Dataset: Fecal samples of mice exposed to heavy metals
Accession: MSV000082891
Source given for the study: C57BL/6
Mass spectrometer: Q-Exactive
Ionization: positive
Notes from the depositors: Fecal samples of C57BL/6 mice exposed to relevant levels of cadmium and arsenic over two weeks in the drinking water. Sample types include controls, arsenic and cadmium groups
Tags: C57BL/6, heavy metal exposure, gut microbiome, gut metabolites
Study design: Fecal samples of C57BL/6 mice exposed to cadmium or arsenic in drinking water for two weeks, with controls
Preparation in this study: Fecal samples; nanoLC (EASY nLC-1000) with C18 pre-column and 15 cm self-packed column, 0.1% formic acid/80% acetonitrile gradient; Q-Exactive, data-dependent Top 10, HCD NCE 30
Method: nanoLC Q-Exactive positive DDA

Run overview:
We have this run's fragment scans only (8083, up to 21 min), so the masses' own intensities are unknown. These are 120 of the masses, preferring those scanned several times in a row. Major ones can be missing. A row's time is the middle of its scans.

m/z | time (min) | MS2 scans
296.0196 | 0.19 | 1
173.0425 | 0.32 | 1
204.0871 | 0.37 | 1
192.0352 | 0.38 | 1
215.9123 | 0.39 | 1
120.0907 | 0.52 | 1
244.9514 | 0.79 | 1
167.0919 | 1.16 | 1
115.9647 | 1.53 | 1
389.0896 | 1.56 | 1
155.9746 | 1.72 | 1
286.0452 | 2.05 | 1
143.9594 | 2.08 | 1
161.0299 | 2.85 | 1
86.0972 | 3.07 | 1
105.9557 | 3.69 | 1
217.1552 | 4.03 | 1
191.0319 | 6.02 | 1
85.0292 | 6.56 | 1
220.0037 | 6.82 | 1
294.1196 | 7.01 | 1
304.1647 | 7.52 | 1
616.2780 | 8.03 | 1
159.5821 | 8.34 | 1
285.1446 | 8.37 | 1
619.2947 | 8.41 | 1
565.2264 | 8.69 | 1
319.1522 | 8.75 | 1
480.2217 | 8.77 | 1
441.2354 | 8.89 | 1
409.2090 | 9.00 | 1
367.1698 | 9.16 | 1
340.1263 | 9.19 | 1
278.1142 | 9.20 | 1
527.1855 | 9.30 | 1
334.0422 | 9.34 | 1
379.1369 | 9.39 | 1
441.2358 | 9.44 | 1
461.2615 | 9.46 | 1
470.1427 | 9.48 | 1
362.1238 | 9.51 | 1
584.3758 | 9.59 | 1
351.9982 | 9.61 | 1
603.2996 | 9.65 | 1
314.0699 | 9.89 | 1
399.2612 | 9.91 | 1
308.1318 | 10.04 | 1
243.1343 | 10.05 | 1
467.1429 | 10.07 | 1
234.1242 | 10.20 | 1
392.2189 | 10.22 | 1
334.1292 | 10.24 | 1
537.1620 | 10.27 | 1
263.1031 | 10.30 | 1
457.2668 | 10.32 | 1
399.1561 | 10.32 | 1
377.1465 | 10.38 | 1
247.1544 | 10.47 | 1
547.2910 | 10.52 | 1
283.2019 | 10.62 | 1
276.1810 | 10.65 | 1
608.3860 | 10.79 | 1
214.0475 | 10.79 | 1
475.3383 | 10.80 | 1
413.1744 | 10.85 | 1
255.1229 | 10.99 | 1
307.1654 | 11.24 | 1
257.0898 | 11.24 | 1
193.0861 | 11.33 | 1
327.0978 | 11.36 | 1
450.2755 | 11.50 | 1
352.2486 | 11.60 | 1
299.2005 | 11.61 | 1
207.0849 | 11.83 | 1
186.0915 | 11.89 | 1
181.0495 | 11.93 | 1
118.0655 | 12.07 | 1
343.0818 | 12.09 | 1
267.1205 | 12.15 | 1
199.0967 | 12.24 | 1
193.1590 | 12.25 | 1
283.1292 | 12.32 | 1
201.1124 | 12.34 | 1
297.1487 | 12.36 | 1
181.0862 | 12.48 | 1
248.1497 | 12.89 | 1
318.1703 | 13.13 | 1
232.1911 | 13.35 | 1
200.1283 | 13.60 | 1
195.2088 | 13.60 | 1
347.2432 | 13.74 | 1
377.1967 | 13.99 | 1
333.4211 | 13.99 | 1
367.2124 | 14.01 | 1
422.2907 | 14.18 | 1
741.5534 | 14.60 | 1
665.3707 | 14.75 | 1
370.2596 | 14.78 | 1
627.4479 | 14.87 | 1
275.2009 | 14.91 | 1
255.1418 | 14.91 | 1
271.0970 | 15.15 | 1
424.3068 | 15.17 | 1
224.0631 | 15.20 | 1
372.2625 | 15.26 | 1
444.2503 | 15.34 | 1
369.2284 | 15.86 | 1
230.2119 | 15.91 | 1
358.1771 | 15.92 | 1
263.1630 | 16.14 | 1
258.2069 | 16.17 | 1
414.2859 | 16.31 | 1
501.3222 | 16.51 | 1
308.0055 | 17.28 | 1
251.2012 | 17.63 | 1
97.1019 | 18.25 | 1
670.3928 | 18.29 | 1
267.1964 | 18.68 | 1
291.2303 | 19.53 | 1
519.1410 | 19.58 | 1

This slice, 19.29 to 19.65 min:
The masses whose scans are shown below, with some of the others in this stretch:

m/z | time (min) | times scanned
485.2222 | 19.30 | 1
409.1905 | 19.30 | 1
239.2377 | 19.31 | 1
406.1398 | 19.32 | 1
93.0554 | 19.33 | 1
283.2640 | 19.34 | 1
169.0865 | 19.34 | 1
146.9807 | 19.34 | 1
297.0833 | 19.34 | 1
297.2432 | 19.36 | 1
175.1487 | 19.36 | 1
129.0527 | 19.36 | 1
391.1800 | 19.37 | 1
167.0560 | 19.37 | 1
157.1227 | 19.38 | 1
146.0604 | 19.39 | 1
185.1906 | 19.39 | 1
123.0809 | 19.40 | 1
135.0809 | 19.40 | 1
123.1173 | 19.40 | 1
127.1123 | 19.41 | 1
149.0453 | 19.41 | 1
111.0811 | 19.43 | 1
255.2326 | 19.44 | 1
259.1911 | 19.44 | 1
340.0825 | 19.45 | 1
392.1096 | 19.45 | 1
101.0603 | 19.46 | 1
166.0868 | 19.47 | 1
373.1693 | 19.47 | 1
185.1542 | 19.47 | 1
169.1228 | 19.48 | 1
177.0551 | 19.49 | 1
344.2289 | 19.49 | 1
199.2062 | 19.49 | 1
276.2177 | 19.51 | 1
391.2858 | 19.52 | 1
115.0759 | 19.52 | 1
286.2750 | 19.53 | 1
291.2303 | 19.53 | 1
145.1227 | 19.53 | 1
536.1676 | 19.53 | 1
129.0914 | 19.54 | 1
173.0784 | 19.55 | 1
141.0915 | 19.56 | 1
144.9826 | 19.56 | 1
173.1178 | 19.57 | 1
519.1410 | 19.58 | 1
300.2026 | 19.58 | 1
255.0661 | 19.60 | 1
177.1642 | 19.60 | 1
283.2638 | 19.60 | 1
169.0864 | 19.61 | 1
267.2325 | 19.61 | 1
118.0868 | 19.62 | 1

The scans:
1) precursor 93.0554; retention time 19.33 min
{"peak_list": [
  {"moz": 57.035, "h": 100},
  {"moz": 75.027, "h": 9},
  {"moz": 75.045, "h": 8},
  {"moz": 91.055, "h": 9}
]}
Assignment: [M+H]+ of C3H8O3; a weak lead is Glycerol, OCC(O)CO or something close to it. Likely class: Organooxygen compounds.
Candidates for C3H8O3 [M+H]+, with the chance of each:
Glycerol, OCC(O)CO, p=0.48
other, p=0.52
Peaks:
75.045 C3H7O2+ loss of H2O
57.035 C3H5O+ loss of 2 H2O

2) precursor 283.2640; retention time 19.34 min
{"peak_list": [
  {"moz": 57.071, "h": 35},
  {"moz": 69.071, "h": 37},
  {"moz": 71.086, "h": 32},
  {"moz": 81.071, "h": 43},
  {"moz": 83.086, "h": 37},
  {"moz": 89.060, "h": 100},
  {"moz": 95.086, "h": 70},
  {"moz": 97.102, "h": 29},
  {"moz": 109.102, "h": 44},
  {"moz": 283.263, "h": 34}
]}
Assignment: Likely formula C18H34O2 ([M+H]+, ion C18H35O2+).
Peaks:
283.263 C18H35O2+ precursor
109.102 C8H13+
97.102 C7H13+
95.086 C7H11+
83.086 C6H11+
81.071 C6H9+
71.086 C5H11+
69.071 C5H9+
57.071 C4H9+

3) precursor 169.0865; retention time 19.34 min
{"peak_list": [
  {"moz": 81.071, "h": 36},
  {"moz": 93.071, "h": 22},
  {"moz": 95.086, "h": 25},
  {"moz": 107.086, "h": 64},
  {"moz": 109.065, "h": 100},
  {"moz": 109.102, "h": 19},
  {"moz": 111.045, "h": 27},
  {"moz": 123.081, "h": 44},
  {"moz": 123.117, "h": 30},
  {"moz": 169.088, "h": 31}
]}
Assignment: Likely formula C9H12O3 ([M+H]+, ion C9H13O3+).
Peaks:
169.088 C9H13O3+ precursor
123.081 C8H11O+ loss of CH2O2
111.045 C6H7O2+ loss of C3H6O
109.065 C7H9O+ loss of C2H4O2
107.086 C8H11+ loss of CH2O3
95.086 C7H11+ loss of C2H2O3
93.071 C7H9+ loss of C2H4O3
81.071 C6H9+ loss of C3H4O3

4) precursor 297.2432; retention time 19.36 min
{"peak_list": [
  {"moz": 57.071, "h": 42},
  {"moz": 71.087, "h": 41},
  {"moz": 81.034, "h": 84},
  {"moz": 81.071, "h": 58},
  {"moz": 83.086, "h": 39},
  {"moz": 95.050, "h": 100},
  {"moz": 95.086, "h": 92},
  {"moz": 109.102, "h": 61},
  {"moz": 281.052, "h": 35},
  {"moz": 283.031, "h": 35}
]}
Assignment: Composition C18H33O3+; not identified further.
Peaks:
109.102 C8H13+
95.086 C7H11+
95.050 C6H7O+
83.086 C6H11+
81.071 C6H9+
81.034 C5H5O+
71.087 C5H11+
57.071 C4H9+

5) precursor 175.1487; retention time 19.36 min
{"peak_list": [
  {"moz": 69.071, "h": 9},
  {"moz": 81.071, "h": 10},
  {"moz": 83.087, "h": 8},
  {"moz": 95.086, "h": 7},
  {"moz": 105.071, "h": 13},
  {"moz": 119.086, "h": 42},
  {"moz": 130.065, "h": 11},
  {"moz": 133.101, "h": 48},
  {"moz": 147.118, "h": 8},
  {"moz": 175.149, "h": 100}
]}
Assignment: Composition C13H19+; not identified further.
Candidates for C13H20O [M+H-H2O]+, with the chance of each:
2,5,5-trimethyl-1,3,6,7-tetrahydronaphthalen-2-ol, CC1(O)CC=C2C(=CCCC2(C)C)C1, p=0.12
CC1=CC2=CC(O)CC(C)(C)C2CC1 (in silico), p=0.03
other, p=0.85
Peaks:
175.149 C13H19+ precursor
147.118 C11H15+ loss of C2H4
133.101 C10H13+ loss of C3H6
119.086 C9H11+ loss of C4H8
105.071 C8H9+ loss of C5H10
95.086 C7H11+ loss of C6H8
83.087 C6H11+ loss of C7H8
81.071 C6H9+ loss of C7H10
69.071 C5H9+

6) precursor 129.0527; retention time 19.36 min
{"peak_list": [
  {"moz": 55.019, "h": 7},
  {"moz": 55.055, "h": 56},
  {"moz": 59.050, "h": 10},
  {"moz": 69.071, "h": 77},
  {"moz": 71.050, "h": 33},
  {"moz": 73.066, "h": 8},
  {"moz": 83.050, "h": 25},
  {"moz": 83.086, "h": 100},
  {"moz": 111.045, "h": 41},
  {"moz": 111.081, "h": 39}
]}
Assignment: Best ion formula, uncertain: C4H10NaO3+. This spectrum alone may not be enough to confirm it. Some main peaks are unassigned, so the spectrum may be mixed.

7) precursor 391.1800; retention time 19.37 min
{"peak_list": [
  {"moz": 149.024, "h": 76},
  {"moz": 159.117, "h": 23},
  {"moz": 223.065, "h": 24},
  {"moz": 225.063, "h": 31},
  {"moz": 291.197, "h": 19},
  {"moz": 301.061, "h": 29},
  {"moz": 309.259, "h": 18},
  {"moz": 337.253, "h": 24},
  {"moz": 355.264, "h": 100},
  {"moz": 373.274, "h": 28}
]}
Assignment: Small ions: 159.117 C12H15+.

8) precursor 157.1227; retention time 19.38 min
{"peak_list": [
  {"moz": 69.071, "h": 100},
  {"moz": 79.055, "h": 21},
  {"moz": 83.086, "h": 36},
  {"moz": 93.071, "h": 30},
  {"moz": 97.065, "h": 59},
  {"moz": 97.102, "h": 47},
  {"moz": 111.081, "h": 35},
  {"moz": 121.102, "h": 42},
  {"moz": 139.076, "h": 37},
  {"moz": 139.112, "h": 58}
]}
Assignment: Likely formula C9H16O2 ([M+H]+, ion C9H17O2+). Likely class: Lactones.
Candidates for C9H16O2 [M+H]+, with the chance of each:
Hept-trans-2-en-1-yl acetate, CCCCC=CCOC(C)=O, p=0.03
hex-2-en-1-yl propanoate, CCCC=CCOC(=O)CC, p=0.03
Delta-nonalactone, CCCCC1CCCC(=O)O1, p=0.03
Allyl hexanoate, C=CCOC(=O)CCCCC, p=0.03
other, p=0.88
Peaks:
139.112 C9H15O+ loss of H2O
121.102 C9H13+ loss of 2 H2O
111.081 C7H11O+ loss of C2H6O
97.102 C7H13+ loss of C2H4O2
97.065 C6H9O+ loss of C3H8O
93.071 C7H9+
83.086 C6H11+ loss of C3H6O2
79.055 C6H7+
69.071 C5H9+ loss of C4H8O2

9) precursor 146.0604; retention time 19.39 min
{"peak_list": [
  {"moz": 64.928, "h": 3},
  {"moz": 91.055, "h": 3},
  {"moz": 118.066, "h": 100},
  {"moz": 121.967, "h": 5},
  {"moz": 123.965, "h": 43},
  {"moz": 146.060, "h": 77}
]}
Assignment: Composition C9H8NO+; not identified further.
Peaks:
146.060 C9H8NO+ precursor
118.066 C8H8N+ loss of CO

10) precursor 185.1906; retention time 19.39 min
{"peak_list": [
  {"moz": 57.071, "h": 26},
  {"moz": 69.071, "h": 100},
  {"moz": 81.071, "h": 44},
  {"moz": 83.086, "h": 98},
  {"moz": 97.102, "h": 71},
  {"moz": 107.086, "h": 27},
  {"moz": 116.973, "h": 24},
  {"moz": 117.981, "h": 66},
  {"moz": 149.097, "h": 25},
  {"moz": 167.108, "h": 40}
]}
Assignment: Likely formula C12H24O ([M+H]+, ion C12H25O+).
Peaks:
97.102 C7H13+ loss of C5H12O
83.086 C6H11+
81.071 C6H9+
69.071 C5H9+
57.071 C4H9+

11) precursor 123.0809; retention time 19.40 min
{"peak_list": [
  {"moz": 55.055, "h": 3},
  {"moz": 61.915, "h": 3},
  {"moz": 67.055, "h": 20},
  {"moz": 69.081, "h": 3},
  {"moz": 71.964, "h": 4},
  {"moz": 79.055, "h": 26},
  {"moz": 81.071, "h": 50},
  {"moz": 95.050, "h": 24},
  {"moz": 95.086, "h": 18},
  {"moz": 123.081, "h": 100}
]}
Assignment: Likely formula C8H10O ([M+H]+, ion C8H11O+).
Candidates for C8H10O [M+H]+, with the chance of each:
4-Ethylphenol, CCc1ccc(O)cc1, p=0.07
1-Phenylethanol, CC(O)c1ccccc1, p=0.07
2-Ethylphenol, CCc1ccccc1O, p=0.04
2-Methylbenzyl alcohol, Cc1ccccc1CO, p=0.03
other, p=0.79
Peaks:
123.081 C8H11O+ precursor
95.086 C7H11+ loss of CO
95.050 C6H7O+ loss of C2H4
81.071 C6H9+ loss of C2H2O
79.055 C6H7+ loss of C2H4O
67.055 C5H7+ loss of C3H4O
55.055 C4H7+ loss of C4H4O

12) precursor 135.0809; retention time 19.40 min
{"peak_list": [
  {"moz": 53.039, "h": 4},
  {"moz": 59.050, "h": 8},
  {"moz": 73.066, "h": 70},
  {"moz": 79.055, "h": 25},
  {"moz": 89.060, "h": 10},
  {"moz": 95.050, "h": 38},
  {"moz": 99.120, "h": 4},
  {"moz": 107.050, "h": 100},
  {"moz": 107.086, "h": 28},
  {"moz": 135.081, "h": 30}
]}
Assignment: Composition C9H11O+; not identified further.
Peaks:
135.081 C9H11O+ precursor
107.086 C8H11+ loss of CO
107.050 C7H7O+ loss of C2H4
95.050 C6H7O+ loss of C3H4
79.055 C6H7+ loss of C3H4O
59.050 C3H7O+ loss of C6H4

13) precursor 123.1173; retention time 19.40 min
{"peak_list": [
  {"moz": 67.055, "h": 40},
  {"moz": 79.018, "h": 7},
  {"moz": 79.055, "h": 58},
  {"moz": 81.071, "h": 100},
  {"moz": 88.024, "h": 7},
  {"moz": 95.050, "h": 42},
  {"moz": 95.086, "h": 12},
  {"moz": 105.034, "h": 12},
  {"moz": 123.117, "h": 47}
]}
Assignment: Composition C9H15+; not identified further.
Peaks:
123.117 C9H15+ precursor
95.086 C7H11+ loss of C2H4
81.071 C6H9+ loss of C3H6
79.055 C6H7+ loss of C3H8
67.055 C5H7+ loss of C4H8

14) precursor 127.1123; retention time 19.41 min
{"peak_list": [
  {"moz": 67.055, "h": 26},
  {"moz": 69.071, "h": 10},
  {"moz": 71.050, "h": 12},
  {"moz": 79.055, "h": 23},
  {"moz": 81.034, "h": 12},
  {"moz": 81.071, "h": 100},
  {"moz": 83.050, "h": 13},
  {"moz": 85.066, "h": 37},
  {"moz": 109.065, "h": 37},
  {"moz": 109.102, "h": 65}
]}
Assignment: Likely formula C8H14O ([M+H]+, ion C8H15O+).
Peaks:
109.102 C8H13+ loss of H2O
85.066 C5H9O+ loss of C3H6
83.050 C5H7O+ loss of C3H8
81.071 C6H9+ loss of C2H6O
79.055 C6H7+
71.050 C4H7O+ loss of C4H8
69.071 C5H9+ loss of C3H6O
67.055 C5H7+ loss of C3H8O

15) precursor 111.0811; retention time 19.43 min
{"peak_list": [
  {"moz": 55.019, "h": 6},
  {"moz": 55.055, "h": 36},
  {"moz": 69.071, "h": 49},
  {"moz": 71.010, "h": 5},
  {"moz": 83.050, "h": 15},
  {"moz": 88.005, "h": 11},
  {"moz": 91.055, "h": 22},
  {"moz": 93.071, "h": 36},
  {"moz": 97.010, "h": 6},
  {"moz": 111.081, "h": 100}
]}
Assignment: Composition C7H11O+; not identified further. Likely class: Organooxygen compounds.
Peaks:
111.081 C7H11O+ precursor
93.071 C7H9+ loss of H2O
83.050 C5H7O+ loss of C2H4
69.071 C5H9+ loss of C2H2O
55.055 C4H7+ loss of C3H4O
55.019 C3H3O+ loss of C4H8

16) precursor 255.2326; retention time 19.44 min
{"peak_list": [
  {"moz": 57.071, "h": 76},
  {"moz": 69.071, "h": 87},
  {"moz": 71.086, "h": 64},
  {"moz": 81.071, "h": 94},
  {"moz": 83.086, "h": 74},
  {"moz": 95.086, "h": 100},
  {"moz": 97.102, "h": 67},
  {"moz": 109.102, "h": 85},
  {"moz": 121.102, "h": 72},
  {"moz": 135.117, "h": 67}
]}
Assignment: Composition C16H31O2+; not identified further.
Peaks:
135.117 C10H15+
121.102 C9H13+
109.102 C8H13+
97.102 C7H13+
95.086 C7H11+
83.086 C6H11+
81.071 C6H9+
71.086 C5H11+
69.071 C5H9+
57.071 C4H9+

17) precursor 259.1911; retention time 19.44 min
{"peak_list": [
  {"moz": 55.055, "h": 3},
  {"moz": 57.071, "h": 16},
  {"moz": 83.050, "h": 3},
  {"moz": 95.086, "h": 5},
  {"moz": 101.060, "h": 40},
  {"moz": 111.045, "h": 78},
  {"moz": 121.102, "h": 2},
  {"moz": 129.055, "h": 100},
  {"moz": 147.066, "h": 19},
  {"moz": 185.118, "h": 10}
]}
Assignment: Likely Mono(2-ethylhexyl) adipate, CCCCC(CC)COC(=O)CCCCC(=O)O or a close isomer (C14H26O4, [M+H]+).
Candidates for C14H26O4 [M+H]+, with the chance of each:
Mono(2-ethylhexyl) adipate, CCCCC(CC)COC(=O)CCCCC(=O)O, p=0.40
Diisobutyl adipate, CC(C)COC(=O)CCCCC(=O)OCC(C)C, p=0.04
other, p=0.56
Peaks:
185.118 C10H17O3+ loss of C4H10O
147.066 C6H11O4+
129.055 C6H9O3+
111.045 C6H7O2+
101.060 C5H9O2+
95.086 C7H11+
57.071 C4H9+

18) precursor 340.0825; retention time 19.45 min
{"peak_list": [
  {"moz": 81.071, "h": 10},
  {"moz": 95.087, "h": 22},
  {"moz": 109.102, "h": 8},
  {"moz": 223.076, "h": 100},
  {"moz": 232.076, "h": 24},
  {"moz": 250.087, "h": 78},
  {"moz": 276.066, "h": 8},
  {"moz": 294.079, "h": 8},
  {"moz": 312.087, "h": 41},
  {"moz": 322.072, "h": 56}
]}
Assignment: Likely formula C18H13NO6 ([M+H]+, ion C18H14NO6+).
Candidates for C18H13NO6 [M+H]+, with the chance of each:
O=C(O)c1ccc2c(c1)C(=O)N(C(Cc1ccccc1)C(=O)O)C2=O, p=0.19
3,4-bis(4-hydroxyphenyl)-1H-pyrrole-2,5-dicarboxylic acid, O=C(O)c1[nH]c(C(=O)O)c(-c2ccc(O)cc2)c1-c1ccc(O)cc1, p=0.10
other, p=0.71
Peaks:
322.072 C18H12NO5+ loss of H2O
312.087 C17H14NO5+ loss of CO
276.066 C17H10NO3+ loss of CH2O2 + H2O
250.087 C16H12NO2+ loss of C2H2O4
232.076 C16H10NO+
223.076 C15H11O2+

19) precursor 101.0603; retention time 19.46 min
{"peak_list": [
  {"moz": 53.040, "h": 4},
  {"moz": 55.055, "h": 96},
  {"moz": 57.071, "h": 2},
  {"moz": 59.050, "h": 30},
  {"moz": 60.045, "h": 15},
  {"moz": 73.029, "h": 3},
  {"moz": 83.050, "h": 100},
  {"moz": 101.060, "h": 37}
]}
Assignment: Composition C5H9O2+; not identified further. Likely class: Lactones. May be an in-source fragment.
Peaks:
101.060 C5H9O2+ precursor
83.050 C5H7O+ loss of H2O
59.050 C3H7O+ loss of C2H2O
55.055 C4H7+ loss of CH2O2

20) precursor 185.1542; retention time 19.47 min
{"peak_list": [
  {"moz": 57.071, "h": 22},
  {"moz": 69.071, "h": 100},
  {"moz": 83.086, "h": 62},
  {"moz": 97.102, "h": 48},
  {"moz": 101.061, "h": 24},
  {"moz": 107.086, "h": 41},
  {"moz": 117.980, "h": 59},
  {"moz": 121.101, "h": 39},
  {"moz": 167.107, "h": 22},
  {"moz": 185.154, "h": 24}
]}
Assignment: Likely formula C11H20O2 ([M+H]+, ion C11H21O2+).
Candidates for C11H20O2 [M+H]+, with the chance of each:
3,7-dimethyloct-6-en-1-yl formate, CC(C)=CCCC(C)CCOC=O, p=0.21
6E-Nonenyl acetate, CCC=CCCCCCOC(C)=O, p=0.11
[(Z)-dec-4-enyl] formate, CCCCCC=CCCCOC=O, p=0.06
CCCCCCC1(C)CCC(=O)O1, p=0.05
delta-Undecalactone, CCCCCCC1CCCC(=O)O1, p=0.05
other, p=0.52
Peaks:
185.154 C11H21O2+ precursor
121.101 C9H13+
107.086 C8H11+
101.061 C5H9O2+ loss of C6H12
97.102 C7H13+ loss of C4H8O2
83.086 C6H11+
69.071 C5H9+
57.071 C4H9+

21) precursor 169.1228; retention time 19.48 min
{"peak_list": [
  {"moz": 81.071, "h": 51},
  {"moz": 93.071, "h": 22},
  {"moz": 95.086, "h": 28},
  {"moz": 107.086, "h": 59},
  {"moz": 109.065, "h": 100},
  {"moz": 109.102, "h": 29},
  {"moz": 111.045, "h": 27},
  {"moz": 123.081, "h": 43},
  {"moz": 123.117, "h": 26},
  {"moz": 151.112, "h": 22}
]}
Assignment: Likely formula C10H16O2 ([M+H]+, ion C10H17O2+).
Candidates for C10H16O2 [M+H]+, with the chance of each:
diosphenol, CC1=C(O)C(=O)C(C(C)C)CC1, p=0.11
Geranic acid, CC(C)=CCCC(C)=CC(=O)O, p=0.05
Massoia lactone, CCCCCC1CC=CC(=O)O1, p=0.04
other, p=0.80
Peaks:
151.112 C10H15O+ loss of H2O
123.117 C9H15+ loss of CH2O2
123.081 C8H11O+ loss of C2H6O
111.045 C6H7O2+ loss of C4H10
109.102 C8H13+ loss of C2H4O2
109.065 C7H9O+ loss of C3H8O
107.086 C8H11+ loss of C2H6O2
95.086 C7H11+ loss of C3H6O2
93.071 C7H9+ loss of C3H8O2
81.071 C6H9+ loss of C4H8O2

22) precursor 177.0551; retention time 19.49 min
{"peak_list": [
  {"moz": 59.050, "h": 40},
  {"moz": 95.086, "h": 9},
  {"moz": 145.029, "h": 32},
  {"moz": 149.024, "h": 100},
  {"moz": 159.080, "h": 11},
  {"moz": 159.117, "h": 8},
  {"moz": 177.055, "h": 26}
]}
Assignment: Best ion formula, uncertain: C10H9O3+.
Peaks:
177.055 C10H9O3+ precursor
149.024 C8H5O3+ loss of C2H4
145.029 C9H5O2+ loss of CH4O

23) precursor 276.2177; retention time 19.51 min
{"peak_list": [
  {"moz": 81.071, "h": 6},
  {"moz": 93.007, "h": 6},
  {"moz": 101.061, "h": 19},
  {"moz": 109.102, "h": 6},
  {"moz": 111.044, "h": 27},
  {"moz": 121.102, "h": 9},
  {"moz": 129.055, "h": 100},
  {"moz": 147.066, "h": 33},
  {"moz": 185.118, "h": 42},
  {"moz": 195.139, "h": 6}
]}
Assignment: Composition C14H30NO4+; not identified further. Likely class: Fatty Acyls.
Peaks:
195.139 C12H19O2+
147.066 C6H11O4+
129.055 C6H9O3+
121.102 C9H13+
111.044 C6H7O2+
109.102 C8H13+
101.061 C5H9O2+
81.071 C6H9+

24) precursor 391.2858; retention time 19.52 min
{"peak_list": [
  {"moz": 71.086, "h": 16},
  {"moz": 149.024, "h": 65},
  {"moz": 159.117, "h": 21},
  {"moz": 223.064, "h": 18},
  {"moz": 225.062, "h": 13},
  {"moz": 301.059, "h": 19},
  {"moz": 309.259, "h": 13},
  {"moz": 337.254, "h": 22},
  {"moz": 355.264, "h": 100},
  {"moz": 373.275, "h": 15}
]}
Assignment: Composition C24H39O4+; not identified further. Likely class: Steroids and steroid derivatives.
Peaks:
373.275 C24H37O3+ loss of H2O
355.264 C24H35O2+ loss of 2 H2O
337.254 C24H33O+ loss of 3 H2O
309.259 C23H33+
159.117 C12H15+
149.024 C8H5O3+
71.086 C5H11+

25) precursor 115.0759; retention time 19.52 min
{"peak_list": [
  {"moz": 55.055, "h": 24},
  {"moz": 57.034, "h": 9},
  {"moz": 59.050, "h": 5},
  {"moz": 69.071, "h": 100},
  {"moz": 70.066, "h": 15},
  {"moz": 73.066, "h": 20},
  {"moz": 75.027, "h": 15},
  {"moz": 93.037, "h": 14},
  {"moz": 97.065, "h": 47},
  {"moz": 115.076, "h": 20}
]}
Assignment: C6H11O2+ fits the precursor's mass; [M+H]+ of C6H10O2. Structure not assigned.
Peaks:
115.076 C6H11O2+ precursor
97.065 C6H9O+ loss of H2O
73.066 C4H9O+ loss of C2H2O
69.071 C5H9+ loss of CH2O2
59.050 C3H7O+ loss of C3H4O
57.034 C3H5O+ loss of C3H6O
55.055 C4H7+ loss of C2H4O2

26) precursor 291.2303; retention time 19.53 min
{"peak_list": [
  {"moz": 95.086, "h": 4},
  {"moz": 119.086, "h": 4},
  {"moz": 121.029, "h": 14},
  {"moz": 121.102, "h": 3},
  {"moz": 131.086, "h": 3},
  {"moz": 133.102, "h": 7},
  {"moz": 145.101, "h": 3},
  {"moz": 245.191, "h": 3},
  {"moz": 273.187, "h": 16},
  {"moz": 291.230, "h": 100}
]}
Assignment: Composition C17H32NaO2+; not identified further. Another ion of the same compound would help confirm this.

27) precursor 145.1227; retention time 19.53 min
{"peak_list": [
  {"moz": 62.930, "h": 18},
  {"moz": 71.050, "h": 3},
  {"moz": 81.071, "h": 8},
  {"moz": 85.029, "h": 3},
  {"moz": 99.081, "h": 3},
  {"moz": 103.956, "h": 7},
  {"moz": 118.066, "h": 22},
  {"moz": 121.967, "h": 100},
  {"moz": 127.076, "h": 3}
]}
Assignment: Likely formula C8H16O2 ([M+H]+, ion C8H17O2+). Some main peaks are unassigned, so the spectrum may be mixed.

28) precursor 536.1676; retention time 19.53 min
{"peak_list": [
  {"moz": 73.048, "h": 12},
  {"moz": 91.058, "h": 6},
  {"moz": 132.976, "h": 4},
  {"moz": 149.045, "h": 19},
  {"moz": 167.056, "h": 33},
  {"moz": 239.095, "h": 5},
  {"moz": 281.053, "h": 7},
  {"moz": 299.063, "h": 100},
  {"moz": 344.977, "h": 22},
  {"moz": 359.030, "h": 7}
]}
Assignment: Reads as siloxane background ion.

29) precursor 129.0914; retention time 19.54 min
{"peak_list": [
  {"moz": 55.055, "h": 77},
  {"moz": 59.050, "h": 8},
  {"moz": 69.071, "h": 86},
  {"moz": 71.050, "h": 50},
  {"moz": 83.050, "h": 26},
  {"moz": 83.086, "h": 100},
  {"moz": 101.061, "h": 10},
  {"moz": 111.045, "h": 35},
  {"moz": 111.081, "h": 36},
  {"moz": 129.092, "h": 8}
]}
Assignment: Likely formula C7H12O2 ([M+H]+, ion C7H13O2+).
Peaks:
129.092 C7H13O2+ precursor
111.081 C7H11O+ loss of H2O
101.061 C5H9O2+ loss of C2H4
83.086 C6H11+ loss of CH2O2
83.050 C5H7O+ loss of C2H6O
71.050 C4H7O+ loss of C3H6O
69.071 C5H9+ loss of C2H4O2
59.050 C3H7O+ loss of C4H6O
55.055 C4H7+ loss of C3H6O2

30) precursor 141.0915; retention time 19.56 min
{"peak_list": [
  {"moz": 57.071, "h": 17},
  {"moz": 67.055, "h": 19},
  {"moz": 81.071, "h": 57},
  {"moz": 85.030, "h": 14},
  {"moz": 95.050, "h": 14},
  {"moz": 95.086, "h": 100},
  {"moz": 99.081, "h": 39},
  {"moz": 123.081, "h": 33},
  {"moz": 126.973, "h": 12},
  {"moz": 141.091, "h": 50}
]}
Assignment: Likely formula C8H12O2 ([M+H]+, ion C8H13O2+).
Peaks:
141.091 C8H13O2+ precursor
123.081 C8H11O+ loss of H2O
99.081 C6H11O+ loss of C2H2O
95.086 C7H11+ loss of CH2O2
95.050 C6H7O+ loss of C2H6O
85.030 C4H5O2+ loss of C4H8
81.071 C6H9+ loss of C2H4O2
67.055 C5H7+ loss of C3H6O2
57.071 C4H9+ loss of C4H4O2

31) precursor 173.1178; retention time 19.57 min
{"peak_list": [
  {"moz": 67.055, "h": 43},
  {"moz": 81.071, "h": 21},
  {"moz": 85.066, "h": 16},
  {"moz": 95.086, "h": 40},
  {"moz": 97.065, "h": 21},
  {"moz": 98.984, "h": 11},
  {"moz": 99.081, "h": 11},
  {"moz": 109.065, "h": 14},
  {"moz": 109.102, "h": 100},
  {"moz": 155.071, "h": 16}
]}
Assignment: Likely formula C9H16O3 ([M+H]+, ion C9H17O3+).
Peaks:
109.102 C8H13+ loss of CH2O2 + H2O
109.065 C7H9O+
99.081 C6H11O+ loss of C3H6O2
97.065 C6H9O+ loss of C3H8O2
95.086 C7H11+ loss of C2H6O3
85.066 C5H9O+ loss of C4H8O2
81.071 C6H9+ loss of C3H8O3
67.055 C5H7+

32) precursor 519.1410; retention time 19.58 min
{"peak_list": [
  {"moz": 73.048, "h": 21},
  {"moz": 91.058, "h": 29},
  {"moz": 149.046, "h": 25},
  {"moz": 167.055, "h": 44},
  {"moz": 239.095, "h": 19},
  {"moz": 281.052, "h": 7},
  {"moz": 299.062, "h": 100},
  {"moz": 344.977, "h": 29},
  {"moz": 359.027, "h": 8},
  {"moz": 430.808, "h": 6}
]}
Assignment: Reads as siloxane background ion.

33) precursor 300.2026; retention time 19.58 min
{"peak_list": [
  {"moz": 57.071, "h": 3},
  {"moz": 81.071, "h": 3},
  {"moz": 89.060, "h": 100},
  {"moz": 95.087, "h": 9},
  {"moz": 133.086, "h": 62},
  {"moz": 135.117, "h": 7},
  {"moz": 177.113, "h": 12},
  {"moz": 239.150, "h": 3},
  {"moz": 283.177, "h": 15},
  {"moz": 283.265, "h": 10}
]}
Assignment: [M+NH4]+ of C12H26O7: Hexaethylene glycol, OCCOCCOCCOCCOCCOCCO, or an isomer much like it. Likely class: Organooxygen compounds.
Candidates for C12H26O7 [M+NH4]+, with the chance of each:
Hexaethylene glycol, OCCOCCOCCOCCOCCOCCO, p=0.49
other, p=0.51
Peaks:
283.177 C12H27O7+ loss of NH3
135.117 C10H15+
133.086 C6H13O3+
95.087 C7H11+
89.060 C4H9O2+

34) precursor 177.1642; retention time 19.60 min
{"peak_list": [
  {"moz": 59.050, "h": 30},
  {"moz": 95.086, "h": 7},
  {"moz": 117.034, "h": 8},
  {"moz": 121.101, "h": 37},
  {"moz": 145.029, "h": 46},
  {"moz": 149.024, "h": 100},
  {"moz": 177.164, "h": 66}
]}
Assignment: Best ion formula, uncertain: C13H21+. Some main peaks are unassigned, so the spectrum may be mixed.

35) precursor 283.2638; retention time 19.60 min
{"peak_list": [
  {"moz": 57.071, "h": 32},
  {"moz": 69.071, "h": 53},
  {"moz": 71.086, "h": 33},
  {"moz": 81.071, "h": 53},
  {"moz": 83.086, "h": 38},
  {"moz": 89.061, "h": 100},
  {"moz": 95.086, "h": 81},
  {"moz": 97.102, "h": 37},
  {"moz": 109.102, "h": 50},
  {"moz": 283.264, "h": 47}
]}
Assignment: Likely formula C18H34O2 ([M+H]+, ion C18H35O2+).
Peaks:
283.264 C18H35O2+ precursor
109.102 C8H13+
97.102 C7H13+
95.086 C7H11+
83.086 C6H11+
81.071 C6H9+
71.086 C5H11+
69.071 C5H9+
57.071 C4H9+

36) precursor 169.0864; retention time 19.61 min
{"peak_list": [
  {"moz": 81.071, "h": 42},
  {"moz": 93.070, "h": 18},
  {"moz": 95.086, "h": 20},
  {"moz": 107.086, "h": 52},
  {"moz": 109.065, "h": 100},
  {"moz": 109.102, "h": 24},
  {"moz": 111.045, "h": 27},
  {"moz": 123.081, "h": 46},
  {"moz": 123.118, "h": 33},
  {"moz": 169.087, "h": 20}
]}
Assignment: Likely formula C9H12O3 ([M+H]+, ion C9H13O3+).
Peaks:
169.087 C9H13O3+ precursor
123.081 C8H11O+ loss of CH2O2
111.045 C6H7O2+ loss of C3H6O
109.065 C7H9O+ loss of C2H4O2
107.086 C8H11+ loss of CH2O3
95.086 C7H11+ loss of C2H2O3
93.070 C7H9+ loss of C2H4O3
81.071 C6H9+ loss of C3H4O3

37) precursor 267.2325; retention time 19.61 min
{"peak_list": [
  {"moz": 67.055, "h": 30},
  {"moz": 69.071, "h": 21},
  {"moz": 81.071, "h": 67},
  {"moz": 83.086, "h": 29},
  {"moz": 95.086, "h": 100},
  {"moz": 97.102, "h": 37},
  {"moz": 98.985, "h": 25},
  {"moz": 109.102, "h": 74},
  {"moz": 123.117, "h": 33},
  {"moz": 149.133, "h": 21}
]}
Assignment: Composition C17H31O2+; not identified further.
Peaks:
149.133 C11H17+
123.117 C9H15+
109.102 C8H13+
97.102 C7H13+
95.086 C7H11+
83.086 C6H11+
81.071 C6H9+
69.071 C5H9+
67.055 C5H7+

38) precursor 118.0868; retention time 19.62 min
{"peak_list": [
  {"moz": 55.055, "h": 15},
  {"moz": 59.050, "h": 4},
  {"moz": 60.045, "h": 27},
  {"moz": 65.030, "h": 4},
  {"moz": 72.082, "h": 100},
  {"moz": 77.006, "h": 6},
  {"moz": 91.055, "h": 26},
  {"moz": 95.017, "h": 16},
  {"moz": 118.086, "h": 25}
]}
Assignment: Composition C5H12NO2+; not identified further.
Peaks:
118.086 C5H12NO2+ precursor
72.082 C4H10N+ loss of CH2O2
60.045 C2H6NO+ loss of C3H6O
55.055 C4H7+ loss of CH5NO2

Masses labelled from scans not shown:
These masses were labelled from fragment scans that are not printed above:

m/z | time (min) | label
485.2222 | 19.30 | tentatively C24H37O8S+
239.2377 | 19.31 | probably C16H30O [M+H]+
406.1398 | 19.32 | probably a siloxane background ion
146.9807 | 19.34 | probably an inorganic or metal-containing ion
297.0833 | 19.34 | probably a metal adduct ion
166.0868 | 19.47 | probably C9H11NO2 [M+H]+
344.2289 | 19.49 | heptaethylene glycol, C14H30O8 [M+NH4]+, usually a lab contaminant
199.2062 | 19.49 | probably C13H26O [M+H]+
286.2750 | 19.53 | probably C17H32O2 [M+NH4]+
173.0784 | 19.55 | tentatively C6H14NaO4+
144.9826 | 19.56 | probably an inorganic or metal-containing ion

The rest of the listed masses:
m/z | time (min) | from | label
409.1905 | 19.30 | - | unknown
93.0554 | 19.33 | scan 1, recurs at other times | tentatively Glycerol or an isomer, C3H8O3 [M+H]+ (perhaps background, or a peak's tail)
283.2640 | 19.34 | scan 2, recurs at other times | probably C18H34O2 [M+H]+ (perhaps background, or a peak's tail)
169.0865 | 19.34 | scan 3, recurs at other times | probably C9H12O3 [M+H]+ (perhaps background, or a peak's tail)
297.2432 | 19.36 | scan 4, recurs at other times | C18H33O3+ (perhaps background, or a peak's tail)
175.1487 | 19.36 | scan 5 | C13H19+
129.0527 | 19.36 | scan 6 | tentatively C4H10NaO3+ (the spectrum may be mixed)
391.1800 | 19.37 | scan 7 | unknown
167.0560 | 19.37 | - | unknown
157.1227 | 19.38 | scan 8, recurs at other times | probably C9H16O2 [M+H]+ (perhaps background, or a peak's tail)
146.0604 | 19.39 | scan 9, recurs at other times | C9H8NO+ (perhaps background, or a peak's tail)
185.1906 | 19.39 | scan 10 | probably C12H24O [M+H]+
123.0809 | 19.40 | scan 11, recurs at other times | probably C8H10O [M+H]+ (perhaps background, or a peak's tail)
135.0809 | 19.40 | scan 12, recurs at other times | C9H11O+ (perhaps background, or a peak's tail)
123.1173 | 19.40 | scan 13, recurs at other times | C9H15+ (perhaps background, or a peak's tail)
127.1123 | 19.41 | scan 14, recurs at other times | probably C8H14O [M+H]+ (perhaps background, or a peak's tail)
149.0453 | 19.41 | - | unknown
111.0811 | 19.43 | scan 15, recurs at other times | C7H11O+ (perhaps background, or a peak's tail)
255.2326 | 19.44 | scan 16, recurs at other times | C16H31O2+ (perhaps background, or a peak's tail)
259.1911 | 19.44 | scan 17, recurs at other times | likely Mono(2-ethylhexyl) adipate or an isomer, C14H26O4 [M+H]+, usually a lab contaminant (perhaps background, or a peak's tail)
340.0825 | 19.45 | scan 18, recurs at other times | probably C18H13NO6 [M+H]+ (perhaps background, or a peak's tail)
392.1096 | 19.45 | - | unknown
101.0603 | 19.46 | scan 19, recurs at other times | C5H9O2+ (perhaps background, or a peak's tail)
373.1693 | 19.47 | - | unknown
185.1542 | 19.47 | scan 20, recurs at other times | probably C11H20O2 [M+H]+ (perhaps background, or a peak's tail)
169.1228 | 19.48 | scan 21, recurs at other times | probably C10H16O2 [M+H]+ (perhaps background, or a peak's tail)
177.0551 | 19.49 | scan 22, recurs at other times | tentatively C10H9O3+ (perhaps background, or a peak's tail)
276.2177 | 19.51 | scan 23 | C14H30NO4+
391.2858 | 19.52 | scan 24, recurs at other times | C24H39O4+ (perhaps background, or a peak's tail)
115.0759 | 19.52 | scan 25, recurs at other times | probably C6H10O2 [M+H]+ (perhaps background, or a peak's tail)
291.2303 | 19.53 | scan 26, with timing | probably [M+Na]+ of the molecule that gives 286.2750 (C17H32O2)
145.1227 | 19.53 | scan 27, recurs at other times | probably C8H16O2 [M+H]+ (the spectrum may be mixed) (perhaps background, or a peak's tail)
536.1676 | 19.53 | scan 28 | probably a siloxane background ion
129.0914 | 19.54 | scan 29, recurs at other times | probably C7H12O2 [M+H]+ (perhaps background, or a peak's tail)
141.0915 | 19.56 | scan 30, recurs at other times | probably C8H12O2 [M+H]+ (perhaps background, or a peak's tail)
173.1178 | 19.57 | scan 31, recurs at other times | probably C9H16O3 [M+H]+ (perhaps background, or a peak's tail)
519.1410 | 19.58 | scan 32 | probably a siloxane background ion
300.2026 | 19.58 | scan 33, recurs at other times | Hexaethylene glycol or an isomer, C12H26O7 [M+NH4]+, usually a lab contaminant (perhaps background, or a peak's tail)
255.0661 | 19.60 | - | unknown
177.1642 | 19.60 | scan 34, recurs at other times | tentatively C13H21+ (the spectrum may be mixed) (perhaps background, or a peak's tail)
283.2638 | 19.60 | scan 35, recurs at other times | probably C18H34O2 [M+H]+ (perhaps background, or a peak's tail)
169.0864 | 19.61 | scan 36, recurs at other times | probably C9H12O3 [M+H]+ (perhaps background, or a peak's tail)
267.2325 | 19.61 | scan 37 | C17H31O2+
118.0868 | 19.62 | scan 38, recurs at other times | C5H12NO2+ (perhaps background, or a peak's tail)

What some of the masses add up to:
- At 19.53 min, 2 masses probably come from one molecule, C17H32O2: 286.2750 [M+NH4]+ and 291.2303 [M+Na]+.